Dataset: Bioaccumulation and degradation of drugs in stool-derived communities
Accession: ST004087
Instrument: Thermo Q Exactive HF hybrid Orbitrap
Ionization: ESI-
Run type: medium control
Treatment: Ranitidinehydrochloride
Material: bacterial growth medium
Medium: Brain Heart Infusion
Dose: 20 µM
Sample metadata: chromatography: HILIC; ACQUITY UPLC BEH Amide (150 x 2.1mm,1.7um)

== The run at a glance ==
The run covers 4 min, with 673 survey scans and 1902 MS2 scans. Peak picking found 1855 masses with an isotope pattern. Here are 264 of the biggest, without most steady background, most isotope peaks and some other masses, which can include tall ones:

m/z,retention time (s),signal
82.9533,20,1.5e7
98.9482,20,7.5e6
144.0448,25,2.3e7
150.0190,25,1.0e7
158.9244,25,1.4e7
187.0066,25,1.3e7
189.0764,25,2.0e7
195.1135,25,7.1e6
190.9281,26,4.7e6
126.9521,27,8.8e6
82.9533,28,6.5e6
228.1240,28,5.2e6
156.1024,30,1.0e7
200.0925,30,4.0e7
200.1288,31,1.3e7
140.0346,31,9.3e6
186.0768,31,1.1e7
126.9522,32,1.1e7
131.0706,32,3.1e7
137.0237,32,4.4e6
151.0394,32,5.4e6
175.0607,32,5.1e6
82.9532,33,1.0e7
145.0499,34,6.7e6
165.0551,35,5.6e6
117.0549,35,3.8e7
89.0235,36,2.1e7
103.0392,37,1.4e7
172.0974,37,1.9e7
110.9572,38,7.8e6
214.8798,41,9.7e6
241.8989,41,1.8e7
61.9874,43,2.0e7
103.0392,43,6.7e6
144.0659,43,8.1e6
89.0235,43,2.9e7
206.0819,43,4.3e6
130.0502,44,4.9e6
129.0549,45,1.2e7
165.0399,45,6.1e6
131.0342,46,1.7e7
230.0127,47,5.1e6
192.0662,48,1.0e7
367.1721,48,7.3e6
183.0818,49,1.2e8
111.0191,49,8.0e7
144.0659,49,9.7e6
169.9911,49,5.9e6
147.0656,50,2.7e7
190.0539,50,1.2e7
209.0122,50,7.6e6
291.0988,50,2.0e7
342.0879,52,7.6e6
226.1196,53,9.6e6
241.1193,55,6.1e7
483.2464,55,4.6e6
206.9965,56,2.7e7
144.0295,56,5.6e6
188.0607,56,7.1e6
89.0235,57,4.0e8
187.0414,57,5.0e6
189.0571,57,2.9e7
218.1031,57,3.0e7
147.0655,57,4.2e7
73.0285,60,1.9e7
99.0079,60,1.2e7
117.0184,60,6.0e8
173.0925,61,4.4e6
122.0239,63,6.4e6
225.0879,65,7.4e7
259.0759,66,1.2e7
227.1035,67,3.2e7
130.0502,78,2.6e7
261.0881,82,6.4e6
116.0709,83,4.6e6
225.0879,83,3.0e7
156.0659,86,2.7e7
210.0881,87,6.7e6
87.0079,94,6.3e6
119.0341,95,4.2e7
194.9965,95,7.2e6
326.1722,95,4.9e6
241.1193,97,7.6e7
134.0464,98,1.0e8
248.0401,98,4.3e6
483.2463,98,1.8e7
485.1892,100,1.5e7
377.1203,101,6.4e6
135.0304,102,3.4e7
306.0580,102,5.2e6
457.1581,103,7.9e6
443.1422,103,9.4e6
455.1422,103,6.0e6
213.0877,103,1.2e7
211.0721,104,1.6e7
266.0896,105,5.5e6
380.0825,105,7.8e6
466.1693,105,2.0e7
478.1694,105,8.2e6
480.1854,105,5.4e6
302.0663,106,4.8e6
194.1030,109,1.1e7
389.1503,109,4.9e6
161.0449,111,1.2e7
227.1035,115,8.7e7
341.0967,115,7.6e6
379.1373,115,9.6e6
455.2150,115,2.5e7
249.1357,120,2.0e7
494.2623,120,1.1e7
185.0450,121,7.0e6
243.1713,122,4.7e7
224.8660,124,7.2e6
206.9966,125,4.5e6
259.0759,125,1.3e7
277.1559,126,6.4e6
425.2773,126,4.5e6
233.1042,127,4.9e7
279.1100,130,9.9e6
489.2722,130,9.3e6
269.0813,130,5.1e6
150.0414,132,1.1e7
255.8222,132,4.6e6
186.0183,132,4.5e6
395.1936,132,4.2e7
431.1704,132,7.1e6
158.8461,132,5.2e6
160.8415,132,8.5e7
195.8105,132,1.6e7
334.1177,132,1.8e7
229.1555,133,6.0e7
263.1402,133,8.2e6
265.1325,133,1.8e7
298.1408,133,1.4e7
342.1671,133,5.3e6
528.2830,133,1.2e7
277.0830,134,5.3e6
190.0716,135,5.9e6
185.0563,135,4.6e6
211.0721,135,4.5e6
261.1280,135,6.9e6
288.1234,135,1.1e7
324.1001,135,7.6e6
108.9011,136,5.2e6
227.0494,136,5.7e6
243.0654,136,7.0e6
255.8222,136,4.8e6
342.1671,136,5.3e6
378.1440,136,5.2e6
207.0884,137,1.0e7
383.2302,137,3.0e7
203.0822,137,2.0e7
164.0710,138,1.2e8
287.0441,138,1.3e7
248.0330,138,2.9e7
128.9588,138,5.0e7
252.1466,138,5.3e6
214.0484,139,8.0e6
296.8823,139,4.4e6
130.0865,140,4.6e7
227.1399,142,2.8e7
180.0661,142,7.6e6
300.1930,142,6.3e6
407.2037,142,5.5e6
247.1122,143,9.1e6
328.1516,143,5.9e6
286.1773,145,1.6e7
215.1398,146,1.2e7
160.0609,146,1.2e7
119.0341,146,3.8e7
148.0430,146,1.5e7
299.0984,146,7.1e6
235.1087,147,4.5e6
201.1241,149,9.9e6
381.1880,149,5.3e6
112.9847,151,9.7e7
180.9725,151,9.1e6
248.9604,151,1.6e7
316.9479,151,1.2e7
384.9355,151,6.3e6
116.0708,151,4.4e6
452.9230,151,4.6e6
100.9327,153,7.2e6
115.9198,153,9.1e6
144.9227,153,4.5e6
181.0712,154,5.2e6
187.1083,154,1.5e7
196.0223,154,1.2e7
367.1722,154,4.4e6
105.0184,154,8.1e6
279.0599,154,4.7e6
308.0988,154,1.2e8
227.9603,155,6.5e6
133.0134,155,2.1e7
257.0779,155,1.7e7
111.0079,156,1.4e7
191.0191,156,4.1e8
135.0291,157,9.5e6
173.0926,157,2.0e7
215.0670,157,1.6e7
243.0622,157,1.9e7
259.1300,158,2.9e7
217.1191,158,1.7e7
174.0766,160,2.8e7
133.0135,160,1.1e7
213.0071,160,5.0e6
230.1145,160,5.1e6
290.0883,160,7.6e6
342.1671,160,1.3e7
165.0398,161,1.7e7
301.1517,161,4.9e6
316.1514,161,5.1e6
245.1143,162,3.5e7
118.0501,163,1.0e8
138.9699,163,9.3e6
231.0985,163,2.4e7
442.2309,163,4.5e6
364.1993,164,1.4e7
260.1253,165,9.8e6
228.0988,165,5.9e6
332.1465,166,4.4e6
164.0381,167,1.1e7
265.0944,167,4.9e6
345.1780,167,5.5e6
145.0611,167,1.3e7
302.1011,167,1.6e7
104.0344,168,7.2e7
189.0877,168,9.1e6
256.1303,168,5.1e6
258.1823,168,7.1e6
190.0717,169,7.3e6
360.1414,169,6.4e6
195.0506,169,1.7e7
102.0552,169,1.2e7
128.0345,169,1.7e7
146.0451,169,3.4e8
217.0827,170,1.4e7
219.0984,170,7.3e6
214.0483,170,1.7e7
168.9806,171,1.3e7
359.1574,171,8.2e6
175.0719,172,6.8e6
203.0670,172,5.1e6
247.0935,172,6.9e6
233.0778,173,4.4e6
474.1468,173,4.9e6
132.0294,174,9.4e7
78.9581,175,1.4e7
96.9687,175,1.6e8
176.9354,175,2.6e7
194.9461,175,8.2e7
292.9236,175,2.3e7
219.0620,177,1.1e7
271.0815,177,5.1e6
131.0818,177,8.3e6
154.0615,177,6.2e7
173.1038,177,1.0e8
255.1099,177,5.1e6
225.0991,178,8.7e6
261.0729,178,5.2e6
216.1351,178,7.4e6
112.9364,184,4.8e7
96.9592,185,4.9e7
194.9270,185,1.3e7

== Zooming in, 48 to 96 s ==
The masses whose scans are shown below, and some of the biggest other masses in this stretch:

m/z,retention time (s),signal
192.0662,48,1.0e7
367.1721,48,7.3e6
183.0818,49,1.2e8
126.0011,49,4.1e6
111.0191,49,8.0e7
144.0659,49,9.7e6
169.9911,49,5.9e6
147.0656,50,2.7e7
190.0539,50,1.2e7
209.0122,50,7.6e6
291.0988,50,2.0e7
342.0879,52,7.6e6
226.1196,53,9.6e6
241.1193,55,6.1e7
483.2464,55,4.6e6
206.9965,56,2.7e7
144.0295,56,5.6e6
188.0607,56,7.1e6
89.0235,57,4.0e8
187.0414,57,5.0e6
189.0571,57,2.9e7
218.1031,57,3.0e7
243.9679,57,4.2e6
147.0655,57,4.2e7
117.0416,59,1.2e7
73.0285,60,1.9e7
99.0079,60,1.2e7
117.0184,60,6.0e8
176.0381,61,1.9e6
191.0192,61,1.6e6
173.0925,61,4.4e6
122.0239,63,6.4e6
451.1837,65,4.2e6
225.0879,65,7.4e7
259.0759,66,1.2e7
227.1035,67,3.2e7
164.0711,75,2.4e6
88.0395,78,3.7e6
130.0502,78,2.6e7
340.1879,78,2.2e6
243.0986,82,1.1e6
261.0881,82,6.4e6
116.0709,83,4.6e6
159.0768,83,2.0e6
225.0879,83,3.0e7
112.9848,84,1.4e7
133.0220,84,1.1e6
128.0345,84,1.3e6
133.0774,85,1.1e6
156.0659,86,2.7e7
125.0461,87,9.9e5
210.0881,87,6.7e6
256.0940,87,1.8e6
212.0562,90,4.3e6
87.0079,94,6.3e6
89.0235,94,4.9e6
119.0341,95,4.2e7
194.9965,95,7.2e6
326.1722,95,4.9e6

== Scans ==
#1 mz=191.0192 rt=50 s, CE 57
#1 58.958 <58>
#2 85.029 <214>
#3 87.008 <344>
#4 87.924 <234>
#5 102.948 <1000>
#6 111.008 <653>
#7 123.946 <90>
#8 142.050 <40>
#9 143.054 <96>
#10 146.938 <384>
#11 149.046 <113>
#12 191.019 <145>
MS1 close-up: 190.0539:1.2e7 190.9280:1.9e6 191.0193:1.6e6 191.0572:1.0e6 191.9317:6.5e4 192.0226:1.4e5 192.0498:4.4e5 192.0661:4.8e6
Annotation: Ion formula C6H7O7-; adduct and structure open. Much of the strong signal is not assigned to this ion. The spectrum may be mixed.

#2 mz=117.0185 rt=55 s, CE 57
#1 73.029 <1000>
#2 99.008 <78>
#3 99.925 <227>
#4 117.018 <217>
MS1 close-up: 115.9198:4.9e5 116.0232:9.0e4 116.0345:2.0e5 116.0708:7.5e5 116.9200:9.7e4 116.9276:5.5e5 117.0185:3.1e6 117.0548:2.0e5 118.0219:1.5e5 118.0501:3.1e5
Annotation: [M-H]- of C4H6O4, probably Succinic acid, O=C(O)CCC(=O)O. Confidence 0.75.
Chance of each structure for C4H6O4 [M-H]-:
  Succinic acid, O=C(O)CCC(=O)O: 0.75
  something else: 0.25
Peak formulas, by exact mass:
  73.029 C3H5O2- (loss of CO2)
  99.008 C4H3O3- (loss of H2O)
  117.018 precursor

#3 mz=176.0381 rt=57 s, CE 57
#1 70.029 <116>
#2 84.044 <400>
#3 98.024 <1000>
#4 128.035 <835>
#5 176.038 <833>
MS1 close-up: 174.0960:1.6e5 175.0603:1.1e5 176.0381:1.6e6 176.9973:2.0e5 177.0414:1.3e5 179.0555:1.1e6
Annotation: [M-H]- of C6H11NO3S, probably N-formyl-l-methionine, CSCCC(NC=O)C(=O)O. Confidence 0.74. Class: Carboxylic acids and derivatives.
Chance of each structure for C6H11NO3S [M-H]-:
  N-formyl-l-methionine, CSCCC(NC=O)C(=O)O: 0.74
  something else: 0.26
Peak formulas, by exact mass:
  70.029 C3H4NO-
  84.044 C4H6NO- (loss of C2H4O2S)
  98.024 C4H4NO2- (loss of C2H6OS)
  128.035 C5H6NO3- (loss of CH4S)
  176.038 precursor

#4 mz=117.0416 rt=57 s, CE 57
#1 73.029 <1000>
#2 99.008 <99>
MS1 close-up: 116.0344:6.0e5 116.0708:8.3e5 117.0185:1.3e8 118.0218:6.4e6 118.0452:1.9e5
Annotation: Tentative composition C2H5N4O2-. This scan alone may not settle the call. Confidence 0.75. The spectrum may be mixed.
Chance of each structure for C2H6N4O2 [M-H]-:
  Biurea, NC(=O)NNC(N)=O: 0.18
  something else: 0.82

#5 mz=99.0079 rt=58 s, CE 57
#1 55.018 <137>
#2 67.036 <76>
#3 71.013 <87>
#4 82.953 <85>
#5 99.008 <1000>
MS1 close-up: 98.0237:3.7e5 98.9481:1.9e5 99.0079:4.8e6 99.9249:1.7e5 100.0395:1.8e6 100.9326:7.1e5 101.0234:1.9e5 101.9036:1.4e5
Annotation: Tentative composition C4H3O3-. Confidence 0.66.
Chance of each structure for C4H4O3 [M-H]-:
  Succinic anhydride, O=C1CCC(=O)O1: 0.41
  something else: 0.59
Peak formulas, by exact mass:
  55.018 C3H3O- (loss of CO2)
  71.013 C3H3O2- (loss of CO)
  99.008 precursor

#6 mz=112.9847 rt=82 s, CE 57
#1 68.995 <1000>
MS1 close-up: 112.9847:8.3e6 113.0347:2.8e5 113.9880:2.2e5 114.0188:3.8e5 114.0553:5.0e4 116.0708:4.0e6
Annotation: [M-H]- of C2HF3O2, probably Trifluoroacetic acid, O=C(O)C(F)(F)F. Confidence 0.77. Class: Carboxylic acids and derivatives. This scan alone may not settle the call.
Chance of each structure for C2HF3O2 [M-H]-:
  Trifluoroacetic acid, O=C(O)C(F)(F)F: 0.77
  something else: 0.23
Peak formulas, by exact mass:
  68.995 CF3- (loss of CO2)

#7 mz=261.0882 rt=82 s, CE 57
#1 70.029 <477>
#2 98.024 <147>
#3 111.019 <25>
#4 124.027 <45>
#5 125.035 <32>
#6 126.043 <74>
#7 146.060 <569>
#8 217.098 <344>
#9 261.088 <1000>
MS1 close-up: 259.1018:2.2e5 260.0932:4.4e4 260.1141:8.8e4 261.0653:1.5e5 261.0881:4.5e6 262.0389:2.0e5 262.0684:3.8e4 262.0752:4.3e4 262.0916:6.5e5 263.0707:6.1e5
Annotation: [M-H]- of C13H14N2O4; a weak lead is O=C(O)CC1NC(=O)C(Cc2ccccc2)NC1=O or something close to it. Confidence 0.67. Class: Carboxylic acids and derivatives.
Peak formulas, by exact mass:
  70.029 C3H4NO-
  98.024 C4H4NO2-
  111.019 C4H3N2O2-
  125.035 C5H5N2O2-
  146.060 C9H8NO-
  217.098 C12H13N2O2- (loss of CO2)
  261.088 precursor

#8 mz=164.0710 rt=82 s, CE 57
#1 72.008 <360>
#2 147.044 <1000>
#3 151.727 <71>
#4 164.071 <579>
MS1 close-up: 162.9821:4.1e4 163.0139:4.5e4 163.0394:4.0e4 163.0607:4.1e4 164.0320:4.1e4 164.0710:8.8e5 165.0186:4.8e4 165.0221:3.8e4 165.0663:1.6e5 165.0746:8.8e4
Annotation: Best structure, with high confidence: Phenylalanine, NC(Cc1ccccc1)C(=O)O (C9H11NO2, [M-H]-). Confidence 0.97. Class: Carboxylic acids and derivatives.
Chance of each structure for C9H11NO2 [M-H]-:
  Phenylalanine, NC(Cc1ccccc1)C(=O)O: 0.97
  something else: 0.03
Peak formulas, by exact mass:
  72.008 C2H2NO2- (loss of C7H8)
  147.044 C9H7O2- (loss of NH3)
  164.071 precursor

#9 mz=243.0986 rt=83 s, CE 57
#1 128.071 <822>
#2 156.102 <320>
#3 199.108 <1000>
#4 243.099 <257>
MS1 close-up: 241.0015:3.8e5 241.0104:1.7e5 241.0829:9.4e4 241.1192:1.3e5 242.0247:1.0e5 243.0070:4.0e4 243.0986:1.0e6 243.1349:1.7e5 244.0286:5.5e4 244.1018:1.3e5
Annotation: Tentative composition C10H15N2O5-. Confidence 0.74. Class: Carboxylic acids and derivatives.
Peak formulas, by exact mass:
  128.071 C6H10NO2-
  156.102 C8H14NO2- (loss of C2HNO3)
  199.108 C9H15N2O3- (loss of CO2)
  243.099 precursor

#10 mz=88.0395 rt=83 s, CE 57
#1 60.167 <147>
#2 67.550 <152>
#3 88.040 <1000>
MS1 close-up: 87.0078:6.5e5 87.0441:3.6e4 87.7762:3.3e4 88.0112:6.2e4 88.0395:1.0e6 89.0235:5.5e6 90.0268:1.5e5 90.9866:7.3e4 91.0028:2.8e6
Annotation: Tentative composition C3H6NO2-. Possibly formed in the source.

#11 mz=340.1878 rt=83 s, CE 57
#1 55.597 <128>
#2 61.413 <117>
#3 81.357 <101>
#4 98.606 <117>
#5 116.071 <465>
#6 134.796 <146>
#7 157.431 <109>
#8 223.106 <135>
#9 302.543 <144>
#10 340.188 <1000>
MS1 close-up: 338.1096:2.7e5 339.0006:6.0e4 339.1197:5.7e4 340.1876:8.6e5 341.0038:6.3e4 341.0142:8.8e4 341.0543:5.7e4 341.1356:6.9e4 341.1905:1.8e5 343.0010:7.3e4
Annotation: Ion formula C16H26N3O5-; adduct and structure open. This scan alone may not settle the call.

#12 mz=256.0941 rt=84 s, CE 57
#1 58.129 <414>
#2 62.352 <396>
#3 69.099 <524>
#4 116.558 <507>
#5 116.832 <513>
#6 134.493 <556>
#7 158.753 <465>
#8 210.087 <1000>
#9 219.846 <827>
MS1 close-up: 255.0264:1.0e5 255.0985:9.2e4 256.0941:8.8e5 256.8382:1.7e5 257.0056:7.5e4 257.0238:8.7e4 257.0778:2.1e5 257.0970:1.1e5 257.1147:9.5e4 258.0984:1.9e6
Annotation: Tentative composition C10H14N3O5-. Much of the strong signal is not assigned to this ion.

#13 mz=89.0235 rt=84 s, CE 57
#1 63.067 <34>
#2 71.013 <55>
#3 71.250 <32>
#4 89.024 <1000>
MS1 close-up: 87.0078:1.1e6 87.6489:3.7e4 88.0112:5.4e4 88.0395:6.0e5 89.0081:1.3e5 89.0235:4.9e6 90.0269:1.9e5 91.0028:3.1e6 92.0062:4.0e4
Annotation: Ion formula C3H5O3-; adduct and structure open. This scan alone may not settle the call.

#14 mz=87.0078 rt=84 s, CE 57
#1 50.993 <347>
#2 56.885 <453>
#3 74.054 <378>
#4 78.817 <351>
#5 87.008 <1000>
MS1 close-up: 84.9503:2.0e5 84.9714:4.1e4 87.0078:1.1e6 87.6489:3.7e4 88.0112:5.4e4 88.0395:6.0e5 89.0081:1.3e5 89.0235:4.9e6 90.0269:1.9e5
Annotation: Ion formula C3H3O3-; adduct and structure open. Possibly formed in the source. Much of the strong signal is not assigned to this ion.

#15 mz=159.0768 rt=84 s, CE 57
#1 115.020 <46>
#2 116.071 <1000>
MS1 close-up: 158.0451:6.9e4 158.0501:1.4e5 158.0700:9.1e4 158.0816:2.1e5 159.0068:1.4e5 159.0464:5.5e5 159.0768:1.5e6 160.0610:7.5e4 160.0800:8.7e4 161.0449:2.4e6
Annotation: Tentatively N-carbamoyl-valine, CC(C)C(NC(N)=O)C(=O)O (C6H12N2O3, [M-H]-). Confidence 0.62.
Chance of each structure for C6H12N2O3 [M-H]-:
  N-carbamoyl-valine, CC(C)C(NC(N)=O)C(=O)O: 0.62
  something else: 0.38
Peak formulas, by exact mass:
  116.071 C5H10NO2- (loss of HNCO)

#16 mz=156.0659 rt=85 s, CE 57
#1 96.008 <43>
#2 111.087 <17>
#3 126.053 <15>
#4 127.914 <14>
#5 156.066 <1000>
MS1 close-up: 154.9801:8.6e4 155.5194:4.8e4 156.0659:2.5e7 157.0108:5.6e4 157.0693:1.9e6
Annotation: Tentative composition C7H10NO3-.

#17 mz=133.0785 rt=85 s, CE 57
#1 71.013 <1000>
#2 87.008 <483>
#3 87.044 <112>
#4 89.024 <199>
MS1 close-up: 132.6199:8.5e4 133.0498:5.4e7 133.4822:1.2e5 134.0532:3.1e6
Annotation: No annotation. The spectrum may be mixed.

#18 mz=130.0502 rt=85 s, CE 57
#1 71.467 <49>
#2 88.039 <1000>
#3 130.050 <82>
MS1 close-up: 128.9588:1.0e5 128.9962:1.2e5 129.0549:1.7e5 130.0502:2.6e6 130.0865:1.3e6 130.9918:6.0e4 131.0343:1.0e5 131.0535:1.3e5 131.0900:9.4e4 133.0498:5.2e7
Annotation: Ion formula C5H8NO3-; adduct and structure open. This scan alone may not settle the call. Confidence 0.98.
Chance of each structure for C5H9NO3 [M-H]-:
  N-acetylalanine, CC(=O)NC(C)C(=O)O: 0.27
  N-Acetyl-beta-alanine, CC(=O)NCCC(=O)O: 0.05
  something else: 0.68
Peak formulas, by exact mass:
  88.039 C3H6NO2- (loss of C2H2O)
  130.050 precursor

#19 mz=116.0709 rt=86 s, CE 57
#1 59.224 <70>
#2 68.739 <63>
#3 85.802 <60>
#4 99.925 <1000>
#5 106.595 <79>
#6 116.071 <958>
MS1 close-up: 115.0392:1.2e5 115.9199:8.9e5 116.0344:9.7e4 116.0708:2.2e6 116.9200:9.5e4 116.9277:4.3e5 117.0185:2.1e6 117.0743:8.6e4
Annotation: Ion formula C5H10NO2-; adduct and structure open. This scan alone may not settle the call.

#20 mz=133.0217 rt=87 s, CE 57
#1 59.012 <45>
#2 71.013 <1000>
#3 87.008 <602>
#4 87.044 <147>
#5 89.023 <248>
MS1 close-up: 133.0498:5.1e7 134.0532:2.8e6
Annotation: Unknown. The spectrum may be mixed.

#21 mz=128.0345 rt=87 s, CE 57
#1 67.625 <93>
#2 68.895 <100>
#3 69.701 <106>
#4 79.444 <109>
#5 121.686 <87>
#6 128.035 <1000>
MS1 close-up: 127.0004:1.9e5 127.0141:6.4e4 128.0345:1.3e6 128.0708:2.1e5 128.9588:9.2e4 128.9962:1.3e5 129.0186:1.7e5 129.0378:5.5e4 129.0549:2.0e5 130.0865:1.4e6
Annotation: Ion formula C5H6NO3-; adduct and structure open. This scan alone may not settle the call.

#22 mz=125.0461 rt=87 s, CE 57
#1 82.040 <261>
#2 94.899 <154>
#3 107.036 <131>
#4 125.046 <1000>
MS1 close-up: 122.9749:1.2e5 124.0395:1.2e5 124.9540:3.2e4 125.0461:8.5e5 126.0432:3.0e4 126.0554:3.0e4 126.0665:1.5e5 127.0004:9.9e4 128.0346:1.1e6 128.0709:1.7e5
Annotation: C4H5N4O-; most likely C4H6N4O as [M-H]-. No structure assigned. Confidence 0.92.
Chance of each structure for C4H6N4O [M-H]-:
  5-Aminoimidazole-4-carboxamide, NC(=O)c1nc[nH]c1N: 0.48
  1H-imidazol-5-ylurea, NC(=O)Nc1cnc[nH]1: 0.04
  something else: 0.48
Peak formulas, by exact mass:
  82.040 C3H4N3- (loss of HNCO)
  107.036 C4H3N4- (loss of H2O)
  125.046 precursor

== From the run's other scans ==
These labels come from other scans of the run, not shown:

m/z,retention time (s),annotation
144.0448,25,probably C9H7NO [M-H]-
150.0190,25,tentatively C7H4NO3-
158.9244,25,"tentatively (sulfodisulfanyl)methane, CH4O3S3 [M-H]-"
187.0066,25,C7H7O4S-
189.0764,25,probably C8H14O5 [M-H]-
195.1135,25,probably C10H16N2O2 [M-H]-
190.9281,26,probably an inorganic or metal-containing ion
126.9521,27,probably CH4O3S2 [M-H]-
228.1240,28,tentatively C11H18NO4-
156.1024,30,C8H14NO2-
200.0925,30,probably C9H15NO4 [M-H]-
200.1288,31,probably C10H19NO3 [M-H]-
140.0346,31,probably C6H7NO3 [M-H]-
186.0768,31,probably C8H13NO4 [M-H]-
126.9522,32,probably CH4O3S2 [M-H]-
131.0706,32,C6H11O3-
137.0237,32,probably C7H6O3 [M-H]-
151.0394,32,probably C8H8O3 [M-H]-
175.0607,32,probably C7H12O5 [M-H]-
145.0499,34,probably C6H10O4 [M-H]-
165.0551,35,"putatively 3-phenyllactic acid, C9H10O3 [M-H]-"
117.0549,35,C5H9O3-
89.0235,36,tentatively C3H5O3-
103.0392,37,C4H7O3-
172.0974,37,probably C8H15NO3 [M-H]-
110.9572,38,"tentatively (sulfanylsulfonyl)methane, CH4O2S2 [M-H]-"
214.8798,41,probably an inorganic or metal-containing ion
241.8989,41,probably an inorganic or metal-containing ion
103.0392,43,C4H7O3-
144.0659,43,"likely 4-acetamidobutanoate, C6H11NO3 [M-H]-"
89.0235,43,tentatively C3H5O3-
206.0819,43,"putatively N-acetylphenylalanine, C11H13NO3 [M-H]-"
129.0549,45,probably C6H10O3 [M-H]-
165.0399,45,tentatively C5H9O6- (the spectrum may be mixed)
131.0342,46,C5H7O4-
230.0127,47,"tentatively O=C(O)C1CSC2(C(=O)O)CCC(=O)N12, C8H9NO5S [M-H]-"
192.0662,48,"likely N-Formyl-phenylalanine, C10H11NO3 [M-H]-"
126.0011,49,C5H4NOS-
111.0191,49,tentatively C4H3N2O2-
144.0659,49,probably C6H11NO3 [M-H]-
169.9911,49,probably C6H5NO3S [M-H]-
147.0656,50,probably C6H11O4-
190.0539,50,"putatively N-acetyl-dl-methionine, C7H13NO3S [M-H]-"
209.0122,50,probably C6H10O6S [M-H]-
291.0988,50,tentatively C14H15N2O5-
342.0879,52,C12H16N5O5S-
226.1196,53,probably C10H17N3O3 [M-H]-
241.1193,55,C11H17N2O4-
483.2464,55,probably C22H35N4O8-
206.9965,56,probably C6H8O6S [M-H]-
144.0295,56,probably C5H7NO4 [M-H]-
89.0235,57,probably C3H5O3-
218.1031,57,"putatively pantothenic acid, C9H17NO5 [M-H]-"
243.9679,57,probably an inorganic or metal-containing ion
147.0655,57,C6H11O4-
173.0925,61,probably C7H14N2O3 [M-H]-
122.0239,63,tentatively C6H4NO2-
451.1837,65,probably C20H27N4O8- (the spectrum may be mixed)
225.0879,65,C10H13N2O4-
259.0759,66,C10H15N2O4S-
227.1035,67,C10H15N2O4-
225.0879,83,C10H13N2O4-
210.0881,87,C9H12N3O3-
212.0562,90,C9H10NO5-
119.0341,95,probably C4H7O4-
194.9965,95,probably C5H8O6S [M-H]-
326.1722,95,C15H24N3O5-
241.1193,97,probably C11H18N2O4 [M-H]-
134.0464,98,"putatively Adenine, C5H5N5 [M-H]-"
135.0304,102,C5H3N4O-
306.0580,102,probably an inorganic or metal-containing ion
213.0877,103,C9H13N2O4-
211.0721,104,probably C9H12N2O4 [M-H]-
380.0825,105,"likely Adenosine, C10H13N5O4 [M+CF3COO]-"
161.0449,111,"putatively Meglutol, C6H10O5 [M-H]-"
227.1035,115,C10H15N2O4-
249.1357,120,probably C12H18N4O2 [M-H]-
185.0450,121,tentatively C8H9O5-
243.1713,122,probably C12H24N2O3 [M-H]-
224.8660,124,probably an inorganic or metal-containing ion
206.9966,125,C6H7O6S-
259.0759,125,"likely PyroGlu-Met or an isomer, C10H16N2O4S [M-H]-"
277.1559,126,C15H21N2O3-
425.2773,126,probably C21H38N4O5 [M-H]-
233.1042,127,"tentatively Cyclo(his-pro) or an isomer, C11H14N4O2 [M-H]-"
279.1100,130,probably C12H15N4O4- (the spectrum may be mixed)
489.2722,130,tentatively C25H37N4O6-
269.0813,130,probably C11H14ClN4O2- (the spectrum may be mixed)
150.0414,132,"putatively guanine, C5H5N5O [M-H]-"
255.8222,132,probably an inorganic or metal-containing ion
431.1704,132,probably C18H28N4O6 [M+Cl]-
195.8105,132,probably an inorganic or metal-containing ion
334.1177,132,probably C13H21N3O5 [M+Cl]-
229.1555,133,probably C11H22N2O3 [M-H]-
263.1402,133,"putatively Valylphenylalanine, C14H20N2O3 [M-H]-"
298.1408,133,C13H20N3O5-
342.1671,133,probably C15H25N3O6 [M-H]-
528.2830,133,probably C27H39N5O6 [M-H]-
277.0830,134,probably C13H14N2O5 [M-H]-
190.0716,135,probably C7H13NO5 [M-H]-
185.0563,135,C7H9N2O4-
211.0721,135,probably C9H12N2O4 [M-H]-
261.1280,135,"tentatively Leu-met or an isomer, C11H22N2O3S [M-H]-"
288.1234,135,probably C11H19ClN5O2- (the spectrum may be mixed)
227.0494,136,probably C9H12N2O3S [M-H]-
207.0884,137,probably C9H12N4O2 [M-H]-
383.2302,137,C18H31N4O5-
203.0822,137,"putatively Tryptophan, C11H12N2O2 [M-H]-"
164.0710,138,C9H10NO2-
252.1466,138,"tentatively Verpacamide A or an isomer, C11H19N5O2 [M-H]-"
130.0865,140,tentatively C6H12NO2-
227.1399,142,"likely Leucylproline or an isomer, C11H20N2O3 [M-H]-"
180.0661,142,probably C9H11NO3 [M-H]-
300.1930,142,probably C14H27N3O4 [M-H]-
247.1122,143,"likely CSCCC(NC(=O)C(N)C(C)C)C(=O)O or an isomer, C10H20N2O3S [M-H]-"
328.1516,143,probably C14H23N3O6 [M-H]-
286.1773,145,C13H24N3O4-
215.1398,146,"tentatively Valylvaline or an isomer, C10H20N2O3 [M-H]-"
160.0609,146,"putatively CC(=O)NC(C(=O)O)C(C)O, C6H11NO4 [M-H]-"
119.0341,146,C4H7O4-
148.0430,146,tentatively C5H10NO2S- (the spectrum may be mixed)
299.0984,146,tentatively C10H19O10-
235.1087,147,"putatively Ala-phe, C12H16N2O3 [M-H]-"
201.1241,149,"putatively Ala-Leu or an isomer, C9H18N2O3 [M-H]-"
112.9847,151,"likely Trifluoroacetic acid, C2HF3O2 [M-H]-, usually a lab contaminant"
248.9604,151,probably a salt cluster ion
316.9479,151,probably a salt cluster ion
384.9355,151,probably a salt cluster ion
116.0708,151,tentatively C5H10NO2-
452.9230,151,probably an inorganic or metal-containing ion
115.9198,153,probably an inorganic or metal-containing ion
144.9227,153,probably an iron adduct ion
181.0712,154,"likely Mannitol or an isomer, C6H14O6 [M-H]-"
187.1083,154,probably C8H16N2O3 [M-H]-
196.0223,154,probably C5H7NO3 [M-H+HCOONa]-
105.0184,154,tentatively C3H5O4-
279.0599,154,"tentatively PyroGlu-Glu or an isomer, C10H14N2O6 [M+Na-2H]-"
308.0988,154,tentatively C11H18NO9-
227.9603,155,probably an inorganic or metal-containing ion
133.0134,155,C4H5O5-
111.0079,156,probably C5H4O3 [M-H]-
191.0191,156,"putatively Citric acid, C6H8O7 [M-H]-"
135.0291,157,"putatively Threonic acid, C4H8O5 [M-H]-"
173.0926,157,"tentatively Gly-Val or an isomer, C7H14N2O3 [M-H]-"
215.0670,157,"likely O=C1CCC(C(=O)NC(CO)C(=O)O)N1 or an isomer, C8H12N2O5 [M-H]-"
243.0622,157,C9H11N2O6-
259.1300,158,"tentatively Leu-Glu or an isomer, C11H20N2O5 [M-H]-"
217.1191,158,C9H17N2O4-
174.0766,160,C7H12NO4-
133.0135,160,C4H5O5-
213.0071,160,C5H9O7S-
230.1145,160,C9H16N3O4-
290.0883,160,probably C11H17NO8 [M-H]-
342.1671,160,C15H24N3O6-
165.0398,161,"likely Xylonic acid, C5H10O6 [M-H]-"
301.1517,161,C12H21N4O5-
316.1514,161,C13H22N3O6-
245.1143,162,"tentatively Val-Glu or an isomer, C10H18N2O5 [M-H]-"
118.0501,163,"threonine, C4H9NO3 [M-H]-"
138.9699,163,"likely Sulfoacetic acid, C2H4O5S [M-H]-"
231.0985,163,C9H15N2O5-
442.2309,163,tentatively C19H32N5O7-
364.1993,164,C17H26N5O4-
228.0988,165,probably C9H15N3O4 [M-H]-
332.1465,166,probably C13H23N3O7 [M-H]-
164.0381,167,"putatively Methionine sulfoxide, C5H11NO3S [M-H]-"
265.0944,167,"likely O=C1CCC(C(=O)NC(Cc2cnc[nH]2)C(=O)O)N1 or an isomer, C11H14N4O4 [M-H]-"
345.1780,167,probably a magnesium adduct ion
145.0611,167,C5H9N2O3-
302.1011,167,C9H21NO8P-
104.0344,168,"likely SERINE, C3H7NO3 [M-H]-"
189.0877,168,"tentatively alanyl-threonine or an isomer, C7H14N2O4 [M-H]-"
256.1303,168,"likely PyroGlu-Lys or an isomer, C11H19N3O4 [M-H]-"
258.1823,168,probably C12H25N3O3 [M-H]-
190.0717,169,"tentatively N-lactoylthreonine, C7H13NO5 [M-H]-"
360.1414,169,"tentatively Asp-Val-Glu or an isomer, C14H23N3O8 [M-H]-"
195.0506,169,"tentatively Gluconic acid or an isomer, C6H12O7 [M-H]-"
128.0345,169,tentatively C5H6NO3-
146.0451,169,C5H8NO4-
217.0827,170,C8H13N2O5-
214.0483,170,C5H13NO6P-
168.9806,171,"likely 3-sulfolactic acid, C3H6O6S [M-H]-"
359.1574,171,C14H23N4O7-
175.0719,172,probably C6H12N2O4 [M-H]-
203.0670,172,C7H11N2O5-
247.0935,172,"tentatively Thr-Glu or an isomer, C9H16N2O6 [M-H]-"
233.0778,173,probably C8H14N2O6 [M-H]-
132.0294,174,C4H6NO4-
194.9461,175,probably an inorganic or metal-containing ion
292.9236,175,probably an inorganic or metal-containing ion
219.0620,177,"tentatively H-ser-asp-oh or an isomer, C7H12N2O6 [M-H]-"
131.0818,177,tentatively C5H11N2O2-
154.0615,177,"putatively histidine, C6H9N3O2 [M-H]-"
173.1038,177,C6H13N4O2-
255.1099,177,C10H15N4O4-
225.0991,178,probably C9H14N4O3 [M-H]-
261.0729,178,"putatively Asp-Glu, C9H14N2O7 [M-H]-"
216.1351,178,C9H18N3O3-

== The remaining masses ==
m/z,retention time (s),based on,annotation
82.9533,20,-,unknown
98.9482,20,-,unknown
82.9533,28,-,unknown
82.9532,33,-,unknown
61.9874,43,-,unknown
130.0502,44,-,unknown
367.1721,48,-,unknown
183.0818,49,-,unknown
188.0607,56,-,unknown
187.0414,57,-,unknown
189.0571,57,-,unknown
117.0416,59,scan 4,tentatively C2H5N4O2- (the spectrum may be mixed)
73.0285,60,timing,probably an in-source fragment of the molecule that gives 117.0184 (likely Succinic acid)
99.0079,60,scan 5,tentatively C4H3O3-
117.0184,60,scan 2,"likely Succinic acid, C4H6O4 [M-H]-"
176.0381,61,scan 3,"likely N-formyl-l-methionine, C6H11NO3S [M-H]-"
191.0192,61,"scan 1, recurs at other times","probably C6H7O7- (the spectrum may be mixed) (perhaps background, or a peak's tail)"
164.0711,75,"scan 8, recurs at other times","Phenylalanine, C9H11NO2 [M-H]- (perhaps background, or a peak's tail)"
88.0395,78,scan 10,tentatively C3H6NO2-
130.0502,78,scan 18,probably C5H8NO3-
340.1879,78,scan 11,probably C16H26N3O5-
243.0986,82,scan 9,tentatively C10H15N2O5-
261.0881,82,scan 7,"tentatively O=C(O)CC1NC(=O)C(Cc2ccccc2)NC1=O or an isomer, C13H14N2O4 [M-H]-"
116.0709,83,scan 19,probably C5H10NO2-
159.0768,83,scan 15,"tentatively N-carbamoyl-valine, C6H12N2O3 [M-H]-"
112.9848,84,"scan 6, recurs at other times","likely Trifluoroacetic acid, C2HF3O2 [M-H]-, usually a lab contaminant (perhaps background, or a peak's tail)"
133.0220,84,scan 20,unknown
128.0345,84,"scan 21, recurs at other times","probably C5H6NO3- (perhaps background, or a peak's tail)"
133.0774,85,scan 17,unknown
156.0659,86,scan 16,tentatively C7H10NO3-
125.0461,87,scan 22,probably C4H6N4O [M-H]-
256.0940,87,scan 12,tentatively C10H14N3O5- (the spectrum may be mixed)
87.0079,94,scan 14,probably C3H3O3- (the spectrum may be mixed)
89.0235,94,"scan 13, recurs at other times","probably C3H5O3- (perhaps background, or a peak's tail)"
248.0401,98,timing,probably [M+CF3COO]- of the molecule that gives 134.0464 (putatively Adenine)
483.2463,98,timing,probably [2M-H]- of the molecule that gives 241.1193 (C11H18N2O4)
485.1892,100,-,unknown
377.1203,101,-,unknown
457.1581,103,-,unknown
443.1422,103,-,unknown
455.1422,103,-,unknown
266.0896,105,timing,probably [M-H]- of the molecule that gives 380.0825 (likely Adenosine)
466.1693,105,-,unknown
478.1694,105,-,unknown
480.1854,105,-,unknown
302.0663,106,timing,probably [M+Cl]- of the molecule that gives 380.0825 (likely Adenosine)
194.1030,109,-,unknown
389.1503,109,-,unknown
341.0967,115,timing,probably [M+CF3COO]- of the molecule that gives 227.1035 (C10H16N2O4)
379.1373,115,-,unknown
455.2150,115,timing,probably [2M-H]- of the molecule that gives 227.1035 (C10H16N2O4)
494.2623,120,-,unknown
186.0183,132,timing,probably [M+Cl]- of the molecule that gives 150.0414 (putatively guanine)
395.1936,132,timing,probably [M-H]- of the molecule that gives 431.1704 (C18H28N4O6)
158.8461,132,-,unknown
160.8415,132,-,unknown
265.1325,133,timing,probably [M+Cl]- of the molecule that gives 229.1555 (C11H22N2O3)
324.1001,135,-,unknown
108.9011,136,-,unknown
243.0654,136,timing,probably [M+Cl]- of the molecule that gives 207.0884 (C9H12N4O2)
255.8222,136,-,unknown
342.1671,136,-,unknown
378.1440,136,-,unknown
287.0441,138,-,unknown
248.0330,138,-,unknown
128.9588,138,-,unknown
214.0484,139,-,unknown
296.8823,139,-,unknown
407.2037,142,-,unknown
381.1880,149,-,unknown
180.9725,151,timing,"probably [M-H+HCOONa]- of the molecule that gives 112.9847 (likely Trifluoroacetic acid), usually a lab contaminant"
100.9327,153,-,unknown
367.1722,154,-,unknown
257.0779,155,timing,probably [M-H]- of the molecule that gives 279.0599 (tentatively PyroGlu-Glu or an isomer)
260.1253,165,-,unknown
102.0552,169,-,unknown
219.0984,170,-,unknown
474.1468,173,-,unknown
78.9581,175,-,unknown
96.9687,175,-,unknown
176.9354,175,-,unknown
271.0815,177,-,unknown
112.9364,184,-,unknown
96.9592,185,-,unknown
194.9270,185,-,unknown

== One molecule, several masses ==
- At 60 s, 2 masses probably come from one molecule, likely Succinic acid (C4H6O4): 117.0184 [M-H]- and 73.0285 fragment.
- At 97 s, 2 masses probably come from one molecule, C11H18N2O4: 241.1193 [M-H]- and 483.2463 [2M-H]-.
- At 98 s, 2 masses probably come from one molecule, putatively Adenine (C5H5N5): 134.0464 [M-H]- and 248.0401 [M+CF3COO]-.
- At 105 s, 3 masses probably come from one molecule, likely Adenosine (C10H13N5O4): 380.0825 [M+CF3COO]-, 266.0896 [M-H]- and 302.0663 [M+Cl]-.
- At 115 s, 3 masses probably come from one molecule, C10H16N2O4: 227.1035 [M-H]-, 341.0967 [M+CF3COO]- and 455.2150 [2M-H]-.
- At 132 s, 2 masses probably come from one molecule, putatively guanine (C5H5N5O): 150.0414 [M-H]- and 186.0183 [M+Cl]-.
- At 132 s, 2 masses probably come from one molecule, C18H28N4O6: 431.1704 [M+Cl]- and 395.1936 [M-H]-.
- At 133 s, 2 masses probably come from one molecule, C11H22N2O3: 229.1555 [M-H]- and 265.1325 [M+Cl]-.
- At 137 s, 2 masses probably come from one molecule, C9H12N4O2: 207.0884 [M-H]- and 243.0654 [M+Cl]-.
- At 151 s, 2 masses probably come from one molecule, likely Trifluoroacetic acid (C2HF3O2), usually a lab contaminant: 112.9847 [M-H]- and 180.9725 [M-H+HCOONa]-.
- At 154 s, 2 masses probably come from one molecule, tentatively PyroGlu-Glu or an isomer (C10H14N2O6): 279.0599 [M+Na-2H]- and 257.0779 [M-H]-.